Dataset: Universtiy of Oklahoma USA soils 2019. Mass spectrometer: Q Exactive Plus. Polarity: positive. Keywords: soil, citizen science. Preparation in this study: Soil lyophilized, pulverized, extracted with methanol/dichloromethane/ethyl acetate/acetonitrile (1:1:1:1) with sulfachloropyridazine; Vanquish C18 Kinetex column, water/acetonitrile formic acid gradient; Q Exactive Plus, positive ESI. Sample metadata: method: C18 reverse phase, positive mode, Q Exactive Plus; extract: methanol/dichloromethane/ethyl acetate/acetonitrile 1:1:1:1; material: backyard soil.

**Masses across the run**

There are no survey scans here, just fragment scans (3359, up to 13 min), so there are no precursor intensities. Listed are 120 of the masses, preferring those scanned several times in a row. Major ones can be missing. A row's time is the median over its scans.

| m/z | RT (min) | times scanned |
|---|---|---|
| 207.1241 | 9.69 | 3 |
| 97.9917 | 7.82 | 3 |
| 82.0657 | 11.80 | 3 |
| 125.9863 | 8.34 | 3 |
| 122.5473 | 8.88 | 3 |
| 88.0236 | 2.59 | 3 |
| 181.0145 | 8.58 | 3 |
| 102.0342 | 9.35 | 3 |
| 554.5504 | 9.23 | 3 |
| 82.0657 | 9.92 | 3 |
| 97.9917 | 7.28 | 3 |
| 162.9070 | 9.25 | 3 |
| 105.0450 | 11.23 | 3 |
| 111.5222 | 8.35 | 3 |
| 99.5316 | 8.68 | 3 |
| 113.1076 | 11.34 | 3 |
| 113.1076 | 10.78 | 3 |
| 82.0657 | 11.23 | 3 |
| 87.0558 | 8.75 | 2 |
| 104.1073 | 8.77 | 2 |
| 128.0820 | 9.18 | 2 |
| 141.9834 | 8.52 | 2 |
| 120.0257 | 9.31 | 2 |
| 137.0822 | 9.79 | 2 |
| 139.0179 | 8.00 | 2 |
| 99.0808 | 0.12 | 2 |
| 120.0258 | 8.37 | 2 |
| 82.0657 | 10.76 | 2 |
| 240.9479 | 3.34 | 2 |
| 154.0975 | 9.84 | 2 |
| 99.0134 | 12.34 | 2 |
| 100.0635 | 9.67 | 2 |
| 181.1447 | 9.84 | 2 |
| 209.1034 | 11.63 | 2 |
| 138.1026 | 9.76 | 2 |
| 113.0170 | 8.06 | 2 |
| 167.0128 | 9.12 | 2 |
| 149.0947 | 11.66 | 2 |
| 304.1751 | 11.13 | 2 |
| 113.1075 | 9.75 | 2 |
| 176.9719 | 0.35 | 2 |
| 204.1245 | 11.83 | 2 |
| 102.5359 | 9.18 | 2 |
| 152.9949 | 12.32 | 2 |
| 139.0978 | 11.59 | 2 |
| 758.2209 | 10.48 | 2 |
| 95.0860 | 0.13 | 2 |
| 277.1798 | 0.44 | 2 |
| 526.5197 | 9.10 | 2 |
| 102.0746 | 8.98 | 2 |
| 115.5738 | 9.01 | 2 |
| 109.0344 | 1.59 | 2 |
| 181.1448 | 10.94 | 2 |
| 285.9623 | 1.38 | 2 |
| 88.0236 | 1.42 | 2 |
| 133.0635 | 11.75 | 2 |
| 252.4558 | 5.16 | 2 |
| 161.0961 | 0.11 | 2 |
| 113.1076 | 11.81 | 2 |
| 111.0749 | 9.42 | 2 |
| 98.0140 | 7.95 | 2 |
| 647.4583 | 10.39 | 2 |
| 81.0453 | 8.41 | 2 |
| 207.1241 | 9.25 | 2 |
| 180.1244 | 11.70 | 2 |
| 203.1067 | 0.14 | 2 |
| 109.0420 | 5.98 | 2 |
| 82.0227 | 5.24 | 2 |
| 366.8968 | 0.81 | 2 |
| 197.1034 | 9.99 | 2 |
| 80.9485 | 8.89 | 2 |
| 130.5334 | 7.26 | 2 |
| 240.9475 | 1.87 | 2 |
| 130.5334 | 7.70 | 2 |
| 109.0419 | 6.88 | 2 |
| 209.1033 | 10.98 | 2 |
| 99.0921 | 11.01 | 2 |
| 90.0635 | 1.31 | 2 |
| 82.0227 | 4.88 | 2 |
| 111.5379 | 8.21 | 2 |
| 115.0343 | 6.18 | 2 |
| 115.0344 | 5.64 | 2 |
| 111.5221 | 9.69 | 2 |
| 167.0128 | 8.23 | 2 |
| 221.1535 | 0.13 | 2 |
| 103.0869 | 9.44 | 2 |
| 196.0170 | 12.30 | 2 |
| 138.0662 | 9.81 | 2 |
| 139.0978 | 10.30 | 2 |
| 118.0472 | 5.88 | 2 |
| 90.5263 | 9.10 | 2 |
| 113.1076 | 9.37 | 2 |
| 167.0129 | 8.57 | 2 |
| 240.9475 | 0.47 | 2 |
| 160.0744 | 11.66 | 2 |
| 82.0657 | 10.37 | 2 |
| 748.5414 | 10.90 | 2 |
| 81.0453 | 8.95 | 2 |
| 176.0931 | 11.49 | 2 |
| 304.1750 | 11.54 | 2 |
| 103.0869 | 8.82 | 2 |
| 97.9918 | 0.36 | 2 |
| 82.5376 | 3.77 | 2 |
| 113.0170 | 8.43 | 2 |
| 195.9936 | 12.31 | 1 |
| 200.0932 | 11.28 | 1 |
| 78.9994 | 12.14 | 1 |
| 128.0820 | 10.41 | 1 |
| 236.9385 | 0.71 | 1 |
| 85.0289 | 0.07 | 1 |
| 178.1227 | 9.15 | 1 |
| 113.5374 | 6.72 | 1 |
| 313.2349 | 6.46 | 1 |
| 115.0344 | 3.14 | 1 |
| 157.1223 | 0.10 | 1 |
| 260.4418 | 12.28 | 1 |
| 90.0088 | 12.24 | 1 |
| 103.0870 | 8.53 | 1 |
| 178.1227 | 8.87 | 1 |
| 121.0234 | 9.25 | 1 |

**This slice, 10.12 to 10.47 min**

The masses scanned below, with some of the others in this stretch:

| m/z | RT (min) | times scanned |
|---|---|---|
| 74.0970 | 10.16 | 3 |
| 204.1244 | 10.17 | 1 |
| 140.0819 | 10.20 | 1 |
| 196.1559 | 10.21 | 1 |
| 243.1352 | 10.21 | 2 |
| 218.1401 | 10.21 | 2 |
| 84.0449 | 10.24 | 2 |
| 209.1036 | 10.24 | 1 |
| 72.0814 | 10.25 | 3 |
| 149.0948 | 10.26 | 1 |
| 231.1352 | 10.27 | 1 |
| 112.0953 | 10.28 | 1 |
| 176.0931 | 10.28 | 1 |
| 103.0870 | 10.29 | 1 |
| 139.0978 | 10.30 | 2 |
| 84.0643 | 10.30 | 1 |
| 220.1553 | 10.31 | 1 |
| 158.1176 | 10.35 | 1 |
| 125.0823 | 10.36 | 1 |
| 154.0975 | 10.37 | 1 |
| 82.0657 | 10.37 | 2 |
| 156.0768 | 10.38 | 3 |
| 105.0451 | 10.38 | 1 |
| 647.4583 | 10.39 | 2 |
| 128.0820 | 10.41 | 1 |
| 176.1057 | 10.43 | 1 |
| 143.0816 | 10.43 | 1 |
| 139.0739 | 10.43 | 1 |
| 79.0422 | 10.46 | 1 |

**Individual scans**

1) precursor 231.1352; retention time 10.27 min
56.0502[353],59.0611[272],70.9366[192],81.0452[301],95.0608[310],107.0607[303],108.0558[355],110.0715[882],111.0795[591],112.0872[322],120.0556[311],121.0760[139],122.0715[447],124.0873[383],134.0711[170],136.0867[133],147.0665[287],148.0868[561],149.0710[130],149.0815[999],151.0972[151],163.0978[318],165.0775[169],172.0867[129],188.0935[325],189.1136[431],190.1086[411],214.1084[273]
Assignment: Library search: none. Candidate ion formulas, none certain: C11H15N6+, score 0.69. If C11H15N6+: assigned ions: 214.1084 C11H12N5+, 190.1086 C9H12N5+, 189.1136 C10H13N4+, 188.0935 C9H10N5+, 172.0867 C10H10N3+, 163.0978 C8H11N4+, 151.0972 C7H11N4+, 149.0815 C7H9N4+, 148.0868 C8H10N3+, 147.0665 C7H7N4+, 136.0867 C7H10N3+, 134.0711 C7H8N3+, 124.0873 C6H10N3+, 122.0715 C6H8N3+, 121.0760 C7H9N2+, 120.0556 C6H6N3+, 112.0872 C5H10N3+, 110.0715 C5H8N3+, 108.0558 C5H6N3+, 107.0607 C6H7N2+, 95.0608 C5H7N2+, 81.0452 C4H5N2+, 59.0611 C2H7N2+, 56.0502 C3H6N+. Mass differences fit NH3 to 214.1084.

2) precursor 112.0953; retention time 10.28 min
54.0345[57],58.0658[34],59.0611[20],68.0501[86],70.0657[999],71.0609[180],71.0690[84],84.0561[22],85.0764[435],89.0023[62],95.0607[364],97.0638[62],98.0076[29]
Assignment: Tentative composition C6H11N2+. The selected precursor is its M+1 isotope peak.

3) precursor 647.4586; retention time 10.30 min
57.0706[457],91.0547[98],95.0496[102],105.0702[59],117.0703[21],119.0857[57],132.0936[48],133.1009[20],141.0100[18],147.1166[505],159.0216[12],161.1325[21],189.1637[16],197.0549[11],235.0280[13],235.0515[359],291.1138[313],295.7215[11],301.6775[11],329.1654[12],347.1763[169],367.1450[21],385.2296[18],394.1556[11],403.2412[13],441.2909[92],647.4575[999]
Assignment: Tentatively Irgafos 168, CC(C)(C)c1ccc(OP(Oc2ccc(C(C)(C)C)cc2C(C)(C)C)Oc2ccc(C(C)(C)C)cc2C(C)(C)C)c(C(C)(C)C)c1 (C42H63O3P, [M+H]+). Class: Benzene and substituted derivatives.
Fragment ions: 647.4575 C42H64O3P+ (precursor); 367.1450 C22H24O3P+; 347.1763 C20H28O3P+; 291.1138 C16H20O3P+; 235.0515 C12H12O3P+; 161.1325 C12H17+; 147.1166 C11H15+; 133.1009 C10H13+; 119.0857 C9H11+; 117.0703 C9H9+; 105.0702 C8H9+; 91.0547 C7H7+; 57.0706 C4H9+
Structure candidates for C42H63O3P [M+H]+, most likely first: 0.51 Irgafos 168, CC(C)(C)c1ccc(OP(Oc2ccc(C(C)(C)C)cc2C(C)(C)C)Oc2ccc(C(C)(C)C)cc2C(C)(C)C)c(C(C)(C)C)c1; 0.07 tris(3,5-ditert-butylphenyl) phosphite, CC(C)(C)c1cc(OP(Oc2cc(C(C)(C)C)cc(C(C)(C)C)c2)Oc2cc(C(C)(C)C)cc(C(C)(C)C)c2)cc(C(C)(C)C)c1; 0.42 something else

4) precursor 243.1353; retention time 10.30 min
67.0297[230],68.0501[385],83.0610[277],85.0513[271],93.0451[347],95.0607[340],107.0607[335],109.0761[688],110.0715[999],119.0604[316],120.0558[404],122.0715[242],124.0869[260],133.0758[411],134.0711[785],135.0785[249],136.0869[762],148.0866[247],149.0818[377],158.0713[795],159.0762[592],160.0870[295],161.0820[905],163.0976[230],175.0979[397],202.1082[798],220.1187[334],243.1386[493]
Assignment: Tentative composition C11H19N2O4+. The call may need more than this one scan.
Fragment ions: 202.1082 C9H16NO4+; 175.0979 C8H15O4+; 163.0976 C7H15O4+; 161.0820 C7H13O4+; 159.0762 C6H11N2O3+; 149.0818 C6H13O4+; 133.0758 C8H9N2+; 119.0604 C7H7N2+; 109.0761 C6H9N2+; 107.0607 C6H7N2+; 95.0607 C5H7N2+; 93.0451 C5H5N2+; 83.0610 C4H7N2+; 68.0501 C4H6N+; 67.0297 C3H3N2+

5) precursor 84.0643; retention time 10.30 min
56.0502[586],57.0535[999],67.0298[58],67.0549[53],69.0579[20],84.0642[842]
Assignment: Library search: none. Formula: undetermined. Mass differences fit HCN to 57.0535.

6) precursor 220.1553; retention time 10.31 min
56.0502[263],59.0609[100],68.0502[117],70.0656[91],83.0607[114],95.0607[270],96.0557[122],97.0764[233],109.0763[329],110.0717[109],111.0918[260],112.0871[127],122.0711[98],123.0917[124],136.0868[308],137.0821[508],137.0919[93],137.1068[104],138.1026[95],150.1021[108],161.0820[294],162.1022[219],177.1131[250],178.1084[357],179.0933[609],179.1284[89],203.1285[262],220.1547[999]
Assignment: Tentative composition C11H18N5+.
Fragment ions: 220.1547 C11H18N5+ (precursor); 203.1285 C11H15N4+; 179.1284 C9H15N4+; 178.1084 C8H12N5+; 162.1022 C9H12N3+; 161.0820 C8H9N4+; 150.1021 C8H12N3+; 138.1026 C7H12N3+; 137.1068 C8H13N2+; 137.0821 C6H9N4+; 136.0868 C7H10N3+; 123.0917 C7H11N2+; 122.0711 C6H8N3+; 112.0871 C5H10N3+; 111.0918 C6H11N2+; 110.0717 C5H8N3+; 109.0763 C6H9N2+; 97.0764 C5H9N2+; 96.0557 C4H6N3+; 95.0607 C5H7N2+; 83.0607 C4H7N2+; 70.0656 C4H8N+; 68.0502 C4H6N+; 59.0609 C2H7N2+; 56.0502 C3H6N+

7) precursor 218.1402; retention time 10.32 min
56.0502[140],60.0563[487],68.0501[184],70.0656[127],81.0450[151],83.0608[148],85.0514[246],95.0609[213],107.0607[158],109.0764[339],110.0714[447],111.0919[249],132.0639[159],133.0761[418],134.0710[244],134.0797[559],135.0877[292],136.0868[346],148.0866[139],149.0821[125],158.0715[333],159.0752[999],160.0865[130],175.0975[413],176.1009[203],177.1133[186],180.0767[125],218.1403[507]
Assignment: C11H16N5+; most likely C11H15N5 as [M+H]+. No structure assigned. A better scan would help confirm this.
Fragment ions: 218.1403 C11H16N5+ (precursor); 175.0975 C9H11N4+; 160.0865 C9H10N3+; 158.0715 C9H8N3+; 149.0821 C7H9N4+; 148.0866 C8H10N3+; 136.0868 C7H10N3+; 134.0710 C7H8N3+; 133.0761 C8H9N2+; 111.0919 C6H11N2+; 110.0714 C5H8N3+; 109.0764 C6H9N2+; 107.0607 C6H7N2+; 95.0609 C5H7N2+; 83.0608 C4H7N2+; 81.0450 C4H5N2+; 70.0656 C4H8N+; 68.0501 C4H6N+; 56.0502 C3H6N+

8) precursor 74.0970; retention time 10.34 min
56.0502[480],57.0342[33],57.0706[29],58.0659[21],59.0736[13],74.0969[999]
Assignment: Tentative composition C4H12N+.

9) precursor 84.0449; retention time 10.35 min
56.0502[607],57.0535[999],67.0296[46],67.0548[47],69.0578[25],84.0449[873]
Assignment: Tentative composition C4H6NO+. The call may need more than this one scan.

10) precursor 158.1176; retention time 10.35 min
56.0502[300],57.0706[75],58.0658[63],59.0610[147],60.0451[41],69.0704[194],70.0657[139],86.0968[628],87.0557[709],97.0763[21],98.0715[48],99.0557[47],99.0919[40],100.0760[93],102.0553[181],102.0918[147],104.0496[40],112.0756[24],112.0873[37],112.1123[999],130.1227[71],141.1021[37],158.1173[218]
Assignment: C8H16NO2+; most likely C8H15NO2 as [M+H]+. No structure assigned.
Fragment ions: 158.1173 C8H16NO2+ (precursor); 130.1227 C7H16NO+; 112.1123 C7H14N+; 102.0918 C5H12NO+; 102.0553 C4H8NO2+; 100.0760 C5H10NO+; 86.0968 C5H12N+; 70.0657 C4H8N+; 69.0704 C5H9+; 60.0451 C2H6NO+; 58.0658 C3H8N+; 57.0706 C4H9+; 56.0502 C3H6N+
Structure candidates for C8H15NO2 [M+H]+, most likely first: 0.13 2-(ethenylamino)-4-methylpentanoic acid, C=CNC(CC(C)C)C(=O)O; 0.04 2-methyl-4-(2-methylpropyl)-1,3-oxazolidin-5-one, CC(C)CC1NC(C)OC1=O; 0.83 something else

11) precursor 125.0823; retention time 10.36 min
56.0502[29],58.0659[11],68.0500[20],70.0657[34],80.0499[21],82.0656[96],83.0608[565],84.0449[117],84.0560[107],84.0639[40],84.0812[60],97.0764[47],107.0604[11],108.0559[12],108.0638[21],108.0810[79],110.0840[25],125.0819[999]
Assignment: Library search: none. Candidate ion formulas, none certain: C5H9N4+, score 0.54. If right, neutral C5H8N4, [M+H]+. If C5H9N4+: fragment formulas: 84.0560 C3H6N3+, 83.0608 C4H7N2+, 70.0657 C4H8N+, 56.0502 C3H6N+.

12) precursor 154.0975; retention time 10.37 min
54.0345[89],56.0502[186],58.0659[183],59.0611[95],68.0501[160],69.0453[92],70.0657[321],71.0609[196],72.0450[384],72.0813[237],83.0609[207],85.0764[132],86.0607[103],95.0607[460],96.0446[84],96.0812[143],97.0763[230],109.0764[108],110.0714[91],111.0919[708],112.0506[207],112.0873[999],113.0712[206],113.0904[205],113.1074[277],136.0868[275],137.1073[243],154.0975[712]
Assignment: C7H12N3O+; most likely C7H11N3O as [M+H]+. No structure assigned.
Fragment ions: 154.0975 C7H12N3O+ (precursor); 136.0868 C7H10N3+; 113.0712 C5H9N2O+; 112.0873 C5H10N3+; 112.0506 C4H6N3O+; 111.0919 C6H11N2+; 110.0714 C5H8N3+; 109.0764 C6H9N2+; 97.0763 C5H9N2+; 96.0812 C6H10N+; 96.0446 C5H6NO+; 95.0607 C5H7N2+; 86.0607 C4H8NO+; 85.0764 C4H9N2+; 83.0609 C4H7N2+; 72.0813 C4H10N+; 72.0450 C3H6NO+; 71.0609 C3H7N2+; 70.0657 C4H8N+; 69.0453 C3H5N2+; 68.0501 C4H6N+; 59.0611 C2H7N2+; 58.0659 C3H8N+; 56.0502 C3H6N+; 54.0345 C3H4N+
Structure candidates for C7H11N3O [M+H]+, most likely first: 0.37 N-Acetylhistamine, CC(=O)NCCc1c[nH]cn1; 0.63 something else

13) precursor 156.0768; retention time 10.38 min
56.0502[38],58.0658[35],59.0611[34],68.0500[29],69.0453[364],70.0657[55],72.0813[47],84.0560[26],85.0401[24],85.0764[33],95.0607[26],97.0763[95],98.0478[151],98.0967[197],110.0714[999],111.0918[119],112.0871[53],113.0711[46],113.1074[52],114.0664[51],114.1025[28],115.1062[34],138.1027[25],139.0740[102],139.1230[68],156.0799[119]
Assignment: C6H10N3O2+; most likely C6H9N3O2 as [M+H]+. No structure assigned.
Fragment ions: 139.0740 C6H9N3O+•; 114.0664 C4H8N3O+; 113.0711 C5H9N2O+; 112.0871 C5H10N3+; 110.0714 C5H8N3+; 97.0763 C5H9N2+; 72.0813 C4H10N+; 70.0657 C4H8N+; 69.0453 C3H5N2+
Structure candidates for C6H9N3O2 [M+H]+, most likely first: 0.13 histidine, NC(Cc1c[nH]cn1)C(=O)O; 0.07 3-(1-Pyrazolyl)-alanine, NC(Cn1cccn1)C(=O)O; 0.07 2-(pyrazol-1-ylamino)propanoic acid, CC(Nn1cccn1)C(=O)O; 0.73 something else

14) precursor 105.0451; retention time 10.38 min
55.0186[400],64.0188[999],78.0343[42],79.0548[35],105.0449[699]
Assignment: Tentative composition C6H5N2+. A better scan would help confirm this.
Fragment ions: 105.0449 C6H5N2+ (precursor); 78.0343 C5H4N+; 64.0188 C4H2N+

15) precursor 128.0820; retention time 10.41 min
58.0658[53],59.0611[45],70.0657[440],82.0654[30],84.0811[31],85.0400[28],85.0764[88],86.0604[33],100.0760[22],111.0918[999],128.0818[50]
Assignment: Tentative composition C5H10N3O+. Some main peaks are unassigned, so the spectrum may be mixed.

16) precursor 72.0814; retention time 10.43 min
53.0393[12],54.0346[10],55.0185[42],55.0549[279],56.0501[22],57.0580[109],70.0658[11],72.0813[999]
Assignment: C4H10N+; most likely C4H9N as [M+H]+. No structure assigned.
Fragment ions: 72.0813 C4H10N+ (precursor); 56.0501 C3H6N+; 55.0549 C4H7+
Structure candidates, most likely first: 0.42 Pyrrolidine, C1CCNC1 as [M+H]+; 0.05 1-amino-2-methylpropan-2-ol, CC(C)(O)CN as [M+H-H2O]+; 0.53 something else

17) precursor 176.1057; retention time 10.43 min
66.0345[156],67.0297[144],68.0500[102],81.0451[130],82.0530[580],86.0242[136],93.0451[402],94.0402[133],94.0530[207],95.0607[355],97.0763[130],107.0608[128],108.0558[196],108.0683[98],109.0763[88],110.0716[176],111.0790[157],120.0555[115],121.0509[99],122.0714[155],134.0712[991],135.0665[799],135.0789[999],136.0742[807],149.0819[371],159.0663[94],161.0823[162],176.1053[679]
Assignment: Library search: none. Formula: undetermined. Low-mass fragments fit 134.0712 C7H8N3+, 120.0555 C6H6N3+, 109.0763 C6H9N2+, 68.0500 C4H6N+, 66.0345 C4H4N+.

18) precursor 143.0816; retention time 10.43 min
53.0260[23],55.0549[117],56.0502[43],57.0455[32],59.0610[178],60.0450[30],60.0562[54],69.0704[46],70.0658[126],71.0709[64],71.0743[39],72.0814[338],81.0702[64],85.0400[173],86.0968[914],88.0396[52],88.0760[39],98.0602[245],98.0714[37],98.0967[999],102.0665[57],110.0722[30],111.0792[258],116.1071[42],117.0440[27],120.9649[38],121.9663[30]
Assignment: Ion formula C6H11N2O2+; adduct and structure open. Some main peaks are unassigned, so the spectrum may be mixed.

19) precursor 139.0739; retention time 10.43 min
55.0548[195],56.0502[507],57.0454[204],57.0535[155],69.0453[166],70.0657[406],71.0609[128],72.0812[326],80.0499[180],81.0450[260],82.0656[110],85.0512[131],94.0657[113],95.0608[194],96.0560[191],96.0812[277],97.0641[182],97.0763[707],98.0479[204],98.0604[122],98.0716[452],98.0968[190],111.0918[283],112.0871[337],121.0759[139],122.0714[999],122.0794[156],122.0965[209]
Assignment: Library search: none. Formula: undetermined. Mass differences fit C2H2O to 97.0641. Low-mass fragments fit 97.0763 C5H9N2+, 95.0608 C5H7N2+, 94.0657 C6H8N+, 82.0656 C5H8N+, 81.0450 C4H5N2+, 80.0499 C5H6N+, 72.0812 C4H10N+, 71.0609 C3H7N2+, 70.0657 C4H8N+, 69.0453 C3H5N2+, 55.0548 C4H7+.

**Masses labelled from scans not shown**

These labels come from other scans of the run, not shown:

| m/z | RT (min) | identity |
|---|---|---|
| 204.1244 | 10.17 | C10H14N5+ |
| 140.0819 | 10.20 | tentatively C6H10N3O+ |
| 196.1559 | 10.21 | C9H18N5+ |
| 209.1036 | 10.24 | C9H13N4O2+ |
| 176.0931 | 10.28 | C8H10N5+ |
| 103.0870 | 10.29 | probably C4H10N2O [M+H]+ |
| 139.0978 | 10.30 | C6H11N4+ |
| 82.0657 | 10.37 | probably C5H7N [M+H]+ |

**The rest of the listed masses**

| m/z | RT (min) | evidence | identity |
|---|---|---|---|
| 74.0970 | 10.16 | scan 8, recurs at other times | tentatively C4H12N+ (perhaps background, or a peak's tail) |
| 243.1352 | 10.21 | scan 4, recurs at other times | tentatively C11H19N2O4+ (perhaps background, or a peak's tail) |
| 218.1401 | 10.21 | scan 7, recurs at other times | probably C11H15N5 [M+H]+ (perhaps background, or a peak's tail) |
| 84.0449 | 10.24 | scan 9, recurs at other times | tentatively C4H6NO+ (perhaps background, or a peak's tail) |
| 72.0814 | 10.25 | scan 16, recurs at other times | probably C4H9N [M+H]+ (perhaps background, or a peak's tail) |
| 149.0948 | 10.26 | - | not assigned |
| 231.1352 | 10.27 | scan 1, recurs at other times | not assigned (perhaps background, or a peak's tail) |
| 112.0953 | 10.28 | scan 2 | perhaps an isotope peak of C6H11N2+ |
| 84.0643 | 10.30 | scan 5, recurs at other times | not assigned (perhaps background, or a peak's tail) |
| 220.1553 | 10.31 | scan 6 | tentatively C11H18N5+ |
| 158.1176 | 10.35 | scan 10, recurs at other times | probably C8H15NO2 [M+H]+ (perhaps background, or a peak's tail) |
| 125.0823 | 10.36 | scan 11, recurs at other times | not assigned (perhaps background, or a peak's tail) |
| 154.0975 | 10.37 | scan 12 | probably C7H11N3O [M+H]+ |
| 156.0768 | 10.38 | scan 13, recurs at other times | probably C6H9N3O2 [M+H]+ (perhaps background, or a peak's tail) |
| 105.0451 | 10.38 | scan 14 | tentatively C6H5N2+ |
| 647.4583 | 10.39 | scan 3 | tentatively Irgafos 168, C42H63O3P [M+H]+, usually a lab contaminant |
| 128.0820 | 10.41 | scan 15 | tentatively C5H10N3O+ (the spectrum may be mixed) |
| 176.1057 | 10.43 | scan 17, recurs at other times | not assigned (perhaps background, or a peak's tail) |
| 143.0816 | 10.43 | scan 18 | probably C6H11N2O2+ (the spectrum may be mixed) |
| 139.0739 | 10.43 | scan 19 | not assigned |
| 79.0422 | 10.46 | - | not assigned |